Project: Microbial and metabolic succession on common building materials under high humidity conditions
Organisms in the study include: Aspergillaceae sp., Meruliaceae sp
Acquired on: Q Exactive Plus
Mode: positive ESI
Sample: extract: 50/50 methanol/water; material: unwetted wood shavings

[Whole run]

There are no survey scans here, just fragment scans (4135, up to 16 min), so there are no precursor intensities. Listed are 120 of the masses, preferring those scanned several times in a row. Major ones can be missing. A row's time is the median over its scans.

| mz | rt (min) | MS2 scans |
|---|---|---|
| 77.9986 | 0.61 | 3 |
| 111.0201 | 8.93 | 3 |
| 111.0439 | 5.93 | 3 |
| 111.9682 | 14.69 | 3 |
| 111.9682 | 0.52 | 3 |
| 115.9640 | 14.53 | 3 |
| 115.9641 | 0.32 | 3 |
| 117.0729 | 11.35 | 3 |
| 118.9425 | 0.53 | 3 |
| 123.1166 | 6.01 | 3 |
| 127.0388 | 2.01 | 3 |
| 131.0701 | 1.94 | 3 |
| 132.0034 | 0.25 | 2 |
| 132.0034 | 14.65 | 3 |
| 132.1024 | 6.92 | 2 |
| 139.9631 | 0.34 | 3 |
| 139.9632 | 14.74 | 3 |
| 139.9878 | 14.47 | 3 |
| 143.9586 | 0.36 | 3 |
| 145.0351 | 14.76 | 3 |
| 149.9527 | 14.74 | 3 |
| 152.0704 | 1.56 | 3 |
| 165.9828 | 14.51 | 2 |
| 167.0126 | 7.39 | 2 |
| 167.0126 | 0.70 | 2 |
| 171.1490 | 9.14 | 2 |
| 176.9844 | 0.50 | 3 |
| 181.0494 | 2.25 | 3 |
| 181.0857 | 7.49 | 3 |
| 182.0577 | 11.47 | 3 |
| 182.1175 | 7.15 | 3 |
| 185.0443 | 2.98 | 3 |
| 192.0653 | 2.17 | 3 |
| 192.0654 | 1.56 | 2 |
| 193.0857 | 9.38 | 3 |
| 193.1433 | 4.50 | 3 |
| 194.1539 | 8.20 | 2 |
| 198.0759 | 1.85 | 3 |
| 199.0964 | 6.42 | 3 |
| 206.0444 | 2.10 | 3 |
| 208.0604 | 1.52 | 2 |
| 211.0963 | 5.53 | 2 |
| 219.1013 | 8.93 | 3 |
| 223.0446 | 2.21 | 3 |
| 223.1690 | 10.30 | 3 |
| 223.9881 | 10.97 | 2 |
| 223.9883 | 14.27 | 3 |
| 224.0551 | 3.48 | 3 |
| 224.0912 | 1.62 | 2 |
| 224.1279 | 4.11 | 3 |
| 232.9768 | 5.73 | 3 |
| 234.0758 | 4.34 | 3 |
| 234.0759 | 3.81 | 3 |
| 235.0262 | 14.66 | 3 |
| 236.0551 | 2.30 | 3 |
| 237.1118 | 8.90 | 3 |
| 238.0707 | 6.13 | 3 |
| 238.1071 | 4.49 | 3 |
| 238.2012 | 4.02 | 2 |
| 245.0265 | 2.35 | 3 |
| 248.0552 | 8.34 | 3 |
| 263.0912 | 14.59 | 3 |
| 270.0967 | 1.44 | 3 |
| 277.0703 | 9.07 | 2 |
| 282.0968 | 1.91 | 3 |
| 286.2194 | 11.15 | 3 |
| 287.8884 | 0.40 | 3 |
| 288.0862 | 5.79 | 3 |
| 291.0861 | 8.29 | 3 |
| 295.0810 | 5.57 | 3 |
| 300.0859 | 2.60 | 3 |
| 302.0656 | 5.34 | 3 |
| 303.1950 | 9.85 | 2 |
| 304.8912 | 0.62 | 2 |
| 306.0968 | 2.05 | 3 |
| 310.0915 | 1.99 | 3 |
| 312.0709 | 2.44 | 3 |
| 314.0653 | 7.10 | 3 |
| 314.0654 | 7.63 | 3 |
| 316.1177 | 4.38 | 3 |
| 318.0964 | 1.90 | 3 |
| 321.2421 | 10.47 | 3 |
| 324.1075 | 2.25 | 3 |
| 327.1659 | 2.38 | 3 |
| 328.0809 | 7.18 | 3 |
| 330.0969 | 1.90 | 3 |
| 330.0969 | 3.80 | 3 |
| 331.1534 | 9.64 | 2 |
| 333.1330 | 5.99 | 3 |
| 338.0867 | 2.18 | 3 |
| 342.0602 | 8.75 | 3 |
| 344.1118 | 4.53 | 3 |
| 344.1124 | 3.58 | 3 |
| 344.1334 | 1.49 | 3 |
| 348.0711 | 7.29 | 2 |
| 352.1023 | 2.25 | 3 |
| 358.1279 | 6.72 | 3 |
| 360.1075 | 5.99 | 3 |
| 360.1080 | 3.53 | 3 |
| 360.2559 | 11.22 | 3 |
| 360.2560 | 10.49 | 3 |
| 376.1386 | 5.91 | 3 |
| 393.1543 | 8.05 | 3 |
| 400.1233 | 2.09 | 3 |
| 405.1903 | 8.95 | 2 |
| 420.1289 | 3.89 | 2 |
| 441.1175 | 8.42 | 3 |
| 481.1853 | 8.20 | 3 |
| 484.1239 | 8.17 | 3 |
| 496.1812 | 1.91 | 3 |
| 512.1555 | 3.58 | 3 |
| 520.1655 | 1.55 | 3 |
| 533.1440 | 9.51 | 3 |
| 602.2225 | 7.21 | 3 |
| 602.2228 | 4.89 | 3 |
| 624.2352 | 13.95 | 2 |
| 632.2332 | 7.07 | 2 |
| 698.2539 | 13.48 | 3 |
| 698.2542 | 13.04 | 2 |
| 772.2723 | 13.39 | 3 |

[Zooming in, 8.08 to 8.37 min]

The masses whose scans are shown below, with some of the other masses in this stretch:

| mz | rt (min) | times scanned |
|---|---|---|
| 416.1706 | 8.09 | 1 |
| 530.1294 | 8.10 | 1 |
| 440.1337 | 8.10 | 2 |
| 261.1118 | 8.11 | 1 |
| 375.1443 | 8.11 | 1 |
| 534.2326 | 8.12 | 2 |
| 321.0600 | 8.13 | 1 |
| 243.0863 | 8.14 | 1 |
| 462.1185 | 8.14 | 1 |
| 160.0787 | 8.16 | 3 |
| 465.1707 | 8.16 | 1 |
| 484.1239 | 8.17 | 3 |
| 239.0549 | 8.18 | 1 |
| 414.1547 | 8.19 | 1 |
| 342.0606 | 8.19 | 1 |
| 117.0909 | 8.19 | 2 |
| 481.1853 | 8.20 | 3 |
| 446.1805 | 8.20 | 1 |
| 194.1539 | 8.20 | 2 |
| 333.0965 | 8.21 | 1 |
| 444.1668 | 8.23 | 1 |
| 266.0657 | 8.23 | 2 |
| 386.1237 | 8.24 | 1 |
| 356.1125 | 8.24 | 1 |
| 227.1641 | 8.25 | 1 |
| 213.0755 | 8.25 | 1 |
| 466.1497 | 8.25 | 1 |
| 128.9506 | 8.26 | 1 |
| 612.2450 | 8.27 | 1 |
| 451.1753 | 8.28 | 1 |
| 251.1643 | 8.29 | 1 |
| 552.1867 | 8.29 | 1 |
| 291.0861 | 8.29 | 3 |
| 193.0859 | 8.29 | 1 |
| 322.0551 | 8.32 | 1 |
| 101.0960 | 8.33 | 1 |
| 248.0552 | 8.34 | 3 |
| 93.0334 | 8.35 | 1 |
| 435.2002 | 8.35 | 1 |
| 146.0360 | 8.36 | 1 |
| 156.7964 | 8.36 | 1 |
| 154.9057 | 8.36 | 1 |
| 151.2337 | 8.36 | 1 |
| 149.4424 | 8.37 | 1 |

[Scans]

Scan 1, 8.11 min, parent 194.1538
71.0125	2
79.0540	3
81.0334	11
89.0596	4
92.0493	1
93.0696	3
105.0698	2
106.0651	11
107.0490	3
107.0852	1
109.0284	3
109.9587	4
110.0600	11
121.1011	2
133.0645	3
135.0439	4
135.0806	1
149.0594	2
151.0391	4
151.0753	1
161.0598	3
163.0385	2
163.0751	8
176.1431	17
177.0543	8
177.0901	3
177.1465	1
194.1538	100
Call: C12H20NO+; most likely C12H19NO as [M+H]+. No structure assigned. Estimated probability 0.97.
Fragment ions:
  79.0540 C6H7+
  81.0334 C5H5O+
  92.0493 C6H6N+
  93.0696 C7H9+
  105.0698 C8H9+
  106.0651 C7H8N+
  107.0490 C7H7O+
  107.0852 C8H11+
  110.0600 C6H8NO+
  121.1011 C9H13+
  135.0806 C9H11O+
  176.1431 C12H18N+
  194.1538 precursor

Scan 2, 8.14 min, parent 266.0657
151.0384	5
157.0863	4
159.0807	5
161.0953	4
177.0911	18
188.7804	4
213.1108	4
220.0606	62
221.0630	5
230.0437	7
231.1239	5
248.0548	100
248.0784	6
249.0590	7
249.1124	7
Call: C12H12NO6+; most likely C12H11NO6 as [M+H]+. No structure assigned. Estimated probability 0.93.
Fragment ions:
  151.0384 C8H7O3+
  159.0807 C11H11O+
  220.0606 C11H10NO4+
  230.0437 C12H8NO4+
  248.0548 C12H10NO5+

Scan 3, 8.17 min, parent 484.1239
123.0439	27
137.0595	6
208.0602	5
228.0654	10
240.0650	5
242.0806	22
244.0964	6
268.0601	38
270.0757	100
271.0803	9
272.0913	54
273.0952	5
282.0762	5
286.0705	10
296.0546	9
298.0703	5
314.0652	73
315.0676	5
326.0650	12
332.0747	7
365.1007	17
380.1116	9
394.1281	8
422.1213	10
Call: Reads as metal adduct ion. Estimated probability 0.55.

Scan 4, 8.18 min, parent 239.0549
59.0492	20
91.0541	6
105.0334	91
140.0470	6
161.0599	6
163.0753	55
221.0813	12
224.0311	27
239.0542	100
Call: Ion formula probably C11H11O6+. Estimated probability 0.65.
Fragment ions:
  59.0492 C3H7O+
  91.0541 C7H7+
  105.0334 C7H5O+
  161.0599 C10H9O2+
  224.0311 C10H8O6+•
  239.0542 precursor
Ranked candidates for C11H10O6 [M+H]+:
  2-(benzoyloxy)butanedioic acid, O=C(O)CC(OC(=O)c1ccccc1)C(=O)O: 19%
  other: 81%

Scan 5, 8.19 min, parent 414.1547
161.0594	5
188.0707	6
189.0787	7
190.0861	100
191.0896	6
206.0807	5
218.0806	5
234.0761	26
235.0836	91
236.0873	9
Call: Composition C22H24NO7+; not identified further. Estimated probability 0.94.
Fragment ions:
  161.0594 C10H9O2+
  188.0707 C11H10NO2+
  190.0861 C11H12NO2+
  206.0807 C11H12NO3+
  218.0806 C12H12NO3+
  234.0761 C12H12NO4+
  235.0836 C12H13NO4+•

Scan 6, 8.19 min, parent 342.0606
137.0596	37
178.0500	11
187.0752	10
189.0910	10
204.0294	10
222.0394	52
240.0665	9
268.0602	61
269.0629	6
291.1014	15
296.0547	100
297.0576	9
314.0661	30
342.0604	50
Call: [M+H]+ of C17H11NO7; best candidate, uncertain: O=C(O)c1cc2cc(O)c(O)cc2c(C(=O)c2ccc(O)c(O)c2)n1. Estimated probability 0.64. Likely class: Isoquinolines and derivatives.
Fragment ions:
  178.0500 C9H8NO3+
  204.0294 C10H6NO4+
  222.0394 C10H8NO5+
  268.0602 C15H10NO4+
  296.0547 C16H10NO5+
  314.0661 C16H12NO6+
  342.0604 precursor
Ranked candidates for C17H11NO7 [M+H]+:
  O=C(O)c1cc2cc(O)c(O)cc2c(C(=O)c2ccc(O)c(O)c2)n1: 64%
  O=C=C1c2cc(O)c(O)cc2C(C(=O)c2ccc(O)c(O)c2)=NC1O: 7%
  trididemnic acid B, O=C(O)c1cc(O)c2c(C(=O)c3ccc(O)c(O)c3)ccc(O)c2n1: 7%
  other: 22%

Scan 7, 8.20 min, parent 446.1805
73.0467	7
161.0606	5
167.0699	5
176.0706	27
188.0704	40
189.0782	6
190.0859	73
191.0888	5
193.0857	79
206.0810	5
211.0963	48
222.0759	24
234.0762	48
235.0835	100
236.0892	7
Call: Ion formula probably C23H28NO8+. Estimated probability 0.64.
Fragment ions:
  167.0699 C9H11O3+
  176.0706 C10H10NO2+
  188.0704 C11H10NO2+
  190.0859 C11H12NO2+
  193.0857 C11H13O3+
  206.0810 C11H12NO3+
  211.0963 C11H15O4+
  222.0759 C11H12NO4+
  234.0762 C12H12NO4+
  235.0835 C12H13NO4+•

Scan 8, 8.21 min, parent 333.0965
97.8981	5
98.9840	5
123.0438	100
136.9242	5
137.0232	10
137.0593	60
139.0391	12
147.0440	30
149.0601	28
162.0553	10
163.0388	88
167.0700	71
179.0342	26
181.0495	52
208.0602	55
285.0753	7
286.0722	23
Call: C17H17O7+; most likely C17H16O7 as [M+H]+. No structure assigned. Estimated probability 0.93. Likely class: Flavonoids.
Fragment ions:
  123.0438 C7H7O2+
  137.0232 C7H5O3+
  137.0593 C8H9O2+
  139.0391 C7H7O3+
  147.0440 C9H7O2+
  149.0601 C9H9O2+
  163.0388 C9H7O3+
  167.0700 C9H11O3+
  179.0342 C9H7O4+
  181.0495 C9H9O4+
  285.0753 C16H13O5+

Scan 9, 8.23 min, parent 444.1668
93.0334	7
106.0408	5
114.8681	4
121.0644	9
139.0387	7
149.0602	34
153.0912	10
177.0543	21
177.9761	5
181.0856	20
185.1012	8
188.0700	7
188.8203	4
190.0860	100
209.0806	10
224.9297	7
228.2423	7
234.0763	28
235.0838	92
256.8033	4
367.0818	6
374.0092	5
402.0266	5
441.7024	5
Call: Composition C23H26NO8+; not identified further. Estimated probability 0.94.
Fragment ions:
  93.0334 C6H5O+
  121.0644 C8H9O+
  139.0387 C7H7O3+
  149.0602 C9H9O2+
  153.0912 C9H13O2+
  177.0543 C10H9O3+
  181.0856 C10H13O3+
  188.0700 C11H10NO2+
  190.0860 C11H12NO2+
  209.0806 C11H13O4+
  234.0763 C12H12NO4+
  235.0838 C12H13NO4+•
  367.0818 C20H15O7+

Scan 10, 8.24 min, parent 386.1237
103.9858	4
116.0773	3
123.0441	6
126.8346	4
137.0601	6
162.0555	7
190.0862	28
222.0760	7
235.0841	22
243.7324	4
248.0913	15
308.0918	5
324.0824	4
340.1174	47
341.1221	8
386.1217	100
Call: Ion formula probably C20H20NO7+. Estimated probability 0.76.
Fragment ions:
  123.0441 C7H7O2+
  137.0601 C8H9O2+
  162.0555 C9H8NO2+
  190.0862 C11H12NO2+
  222.0760 C11H12NO4+
  235.0841 C12H13NO4+•
  248.0913 C13H14NO4+
  308.0918 C18H14NO4+
  340.1174 C19H18NO5+
  386.1217 precursor
Ranked candidates for C20H19NO7 [M+H]+:
  COc1cc(C=C2C(=O)NC(c3ccc(O)c(OC)c3)C2C(=O)O)ccc1O: 5%
  O=C(O)C(Cc1ccc(O)cc1)N1C(=O)CC(Cc2ccc(O)cc2O)C1=O: 5%
  other: 90%

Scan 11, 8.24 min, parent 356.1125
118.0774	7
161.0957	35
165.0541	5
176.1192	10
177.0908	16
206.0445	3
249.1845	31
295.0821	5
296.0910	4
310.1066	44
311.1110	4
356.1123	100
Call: C19H18NO6+; most likely C19H17NO6 as [M+H]+. No structure assigned. Estimated probability 0.84.
Fragment ions:
  118.0774 C9H10+•
  161.0957 C11H13O+
  165.0541 C9H9O3+
  177.0908 C11H13O2+
  206.0445 C10H8NO4+
  296.0910 C17H14NO4+
  310.1066 C18H16NO4+
  356.1123 precursor

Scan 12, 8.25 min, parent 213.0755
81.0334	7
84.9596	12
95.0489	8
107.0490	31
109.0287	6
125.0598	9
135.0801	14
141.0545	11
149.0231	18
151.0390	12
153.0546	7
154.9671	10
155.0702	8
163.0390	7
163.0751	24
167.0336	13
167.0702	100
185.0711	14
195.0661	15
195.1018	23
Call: C10H13O5+; most likely C10H12O5 as [M+H]+. No structure assigned. Estimated probability 0.99.
Fragment ions:
  81.0334 C5H5O+
  95.0489 C6H7O+
  107.0490 C7H7O+
  109.0287 C6H5O2+
  125.0598 C7H9O2+
  135.0801 C9H11O+
  141.0545 C7H9O3+
  149.0231 C8H5O3+
  151.0390 C8H7O3+
  153.0546 C8H9O3+
  155.0702 C8H11O3+
  163.0390 C9H7O3+
  167.0336 C8H7O4+
  167.0702 C9H11O3+

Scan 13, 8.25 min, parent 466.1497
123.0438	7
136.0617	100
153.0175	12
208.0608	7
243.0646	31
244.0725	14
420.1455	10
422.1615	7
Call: By mass alone: 136.0617 C5H6N5+, 123.0438 C7H7O2+. Often a marker: 136.0617 (protonated adenine); isomers are possible. No confident formula. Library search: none.

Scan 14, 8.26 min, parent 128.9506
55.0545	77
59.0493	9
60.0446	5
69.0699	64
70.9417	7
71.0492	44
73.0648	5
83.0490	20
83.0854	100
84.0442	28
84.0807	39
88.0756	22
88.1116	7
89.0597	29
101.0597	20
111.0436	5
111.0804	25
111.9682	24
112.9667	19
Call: No confident formula. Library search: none.

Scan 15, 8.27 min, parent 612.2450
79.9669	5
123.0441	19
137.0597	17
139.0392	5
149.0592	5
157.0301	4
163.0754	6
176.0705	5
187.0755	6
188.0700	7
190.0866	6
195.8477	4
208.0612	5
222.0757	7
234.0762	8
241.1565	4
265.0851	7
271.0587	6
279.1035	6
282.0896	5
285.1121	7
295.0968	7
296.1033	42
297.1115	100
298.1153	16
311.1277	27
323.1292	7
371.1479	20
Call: By mass alone: 139.0392 C7H7O3+, 123.0441 C7H7O2+. Tentative formulas, best first: C32H38NO11+ 0.20. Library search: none.

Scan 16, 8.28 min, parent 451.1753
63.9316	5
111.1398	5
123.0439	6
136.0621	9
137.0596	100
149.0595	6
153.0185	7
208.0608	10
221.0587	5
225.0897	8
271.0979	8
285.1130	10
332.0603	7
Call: C26H27O7+; most likely C26H26O7 as [M+H]+. No structure assigned. Estimated probability 0.82.
Fragment ions:
  123.0439 C7H7O2+
  137.0596 C8H9O2+
  149.0595 C9H9O2+
  153.0185 C7H5O4+
  221.0587 C15H9O2+
  225.0897 C15H13O2+
  285.1130 C17H17O4+
Ranked candidates for C26H26O7 [M+H]+:
  COc1cc(C2Oc3cc(OCCO)c4c(c3CC2O)CCc2cc(O)ccc2-4)ccc1O: 38%
  other: 62%

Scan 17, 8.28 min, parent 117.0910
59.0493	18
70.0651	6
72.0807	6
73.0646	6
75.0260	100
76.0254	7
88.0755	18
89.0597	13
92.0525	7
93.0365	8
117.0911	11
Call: Ion formula probably C6H13O2+. This ion alone may not settle the call. Much of the strong signal is not assigned to this ion.

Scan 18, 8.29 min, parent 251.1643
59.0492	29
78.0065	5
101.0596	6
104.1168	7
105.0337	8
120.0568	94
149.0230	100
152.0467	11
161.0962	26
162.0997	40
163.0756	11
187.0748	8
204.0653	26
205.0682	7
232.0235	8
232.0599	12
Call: C15H23O3+; most likely C15H22O3 as [M+H]+. No structure assigned.

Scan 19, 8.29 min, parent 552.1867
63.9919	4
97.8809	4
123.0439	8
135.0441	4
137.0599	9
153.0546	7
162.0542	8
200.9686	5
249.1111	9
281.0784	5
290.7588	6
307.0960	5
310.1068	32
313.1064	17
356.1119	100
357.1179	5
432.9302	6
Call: By mass alone: 153.0546 C8H9O3+, 123.0439 C7H7O2+. No confident formula. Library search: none.

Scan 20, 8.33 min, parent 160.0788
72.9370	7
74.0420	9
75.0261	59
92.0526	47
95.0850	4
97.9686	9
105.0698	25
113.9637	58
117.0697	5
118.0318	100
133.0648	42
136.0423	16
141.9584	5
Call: Neutral losses: C3H6 to 118.0318. No confident formula. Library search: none.

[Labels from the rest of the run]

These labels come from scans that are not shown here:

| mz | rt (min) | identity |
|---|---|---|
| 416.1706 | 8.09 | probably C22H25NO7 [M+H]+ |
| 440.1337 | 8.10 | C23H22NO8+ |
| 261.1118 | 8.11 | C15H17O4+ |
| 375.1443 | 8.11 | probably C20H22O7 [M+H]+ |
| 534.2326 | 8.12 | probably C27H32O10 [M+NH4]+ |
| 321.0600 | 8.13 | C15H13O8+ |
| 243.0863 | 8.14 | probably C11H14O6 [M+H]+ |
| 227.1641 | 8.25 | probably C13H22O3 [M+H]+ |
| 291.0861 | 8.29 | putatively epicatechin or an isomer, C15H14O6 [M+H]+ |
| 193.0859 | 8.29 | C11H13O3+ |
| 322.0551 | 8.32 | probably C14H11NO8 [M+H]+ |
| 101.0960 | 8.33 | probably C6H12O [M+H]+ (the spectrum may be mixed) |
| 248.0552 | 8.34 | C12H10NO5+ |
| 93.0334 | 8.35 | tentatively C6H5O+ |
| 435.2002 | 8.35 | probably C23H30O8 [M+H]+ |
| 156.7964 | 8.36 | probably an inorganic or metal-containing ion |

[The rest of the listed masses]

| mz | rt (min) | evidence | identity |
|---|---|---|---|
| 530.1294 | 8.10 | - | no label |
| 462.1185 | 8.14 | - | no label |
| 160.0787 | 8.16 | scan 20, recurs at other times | no label (perhaps background, or a peak's tail) |
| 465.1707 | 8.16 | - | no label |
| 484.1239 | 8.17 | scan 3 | probably a metal adduct ion |
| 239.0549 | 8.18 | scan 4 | tentatively C11H11O6+ |
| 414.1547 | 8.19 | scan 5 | C22H24NO7+ |
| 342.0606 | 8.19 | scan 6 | tentatively O=C(O)c1cc2cc(O)c(O)cc2c(C(=O)c2ccc(O)c(O)c2)n1, C17H11NO7 [M+H]+ |
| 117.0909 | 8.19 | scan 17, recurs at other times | tentatively C6H13O2+ (the spectrum may be mixed) (perhaps background, or a peak's tail) |
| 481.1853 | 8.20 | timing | probably [M+H-2H2O]+ of the molecule that gives 534.2326 (C27H32O10) |
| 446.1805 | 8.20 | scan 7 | tentatively C23H28NO8+ |
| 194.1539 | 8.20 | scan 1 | probably C12H19NO [M+H]+ |
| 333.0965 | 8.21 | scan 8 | probably C17H16O7 [M+H]+ |
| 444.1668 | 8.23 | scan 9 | C23H26NO8+ |
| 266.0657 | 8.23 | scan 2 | probably C12H11NO6 [M+H]+ |
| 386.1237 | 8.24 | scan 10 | tentatively C20H20NO7+ |
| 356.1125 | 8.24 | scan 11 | probably C19H17NO6 [M+H]+ |
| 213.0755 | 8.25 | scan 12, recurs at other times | probably C10H12O5 [M+H]+ (perhaps background, or a peak's tail) |
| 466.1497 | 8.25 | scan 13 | no label |
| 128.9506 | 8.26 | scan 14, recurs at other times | no label (perhaps background, or a peak's tail) |
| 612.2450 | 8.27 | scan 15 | no label |
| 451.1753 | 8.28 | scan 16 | probably C26H26O7 [M+H]+ |
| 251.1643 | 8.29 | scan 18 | probably C15H22O3 [M+H]+ |
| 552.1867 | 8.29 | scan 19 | no label |
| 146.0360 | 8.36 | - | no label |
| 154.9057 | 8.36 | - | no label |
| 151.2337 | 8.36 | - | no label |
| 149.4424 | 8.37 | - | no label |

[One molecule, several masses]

- At 8.12 min, 2 masses probably come from one molecule, C27H32O10: 534.2326 [M+NH4]+ and 481.1853 [M+H-2H2O]+.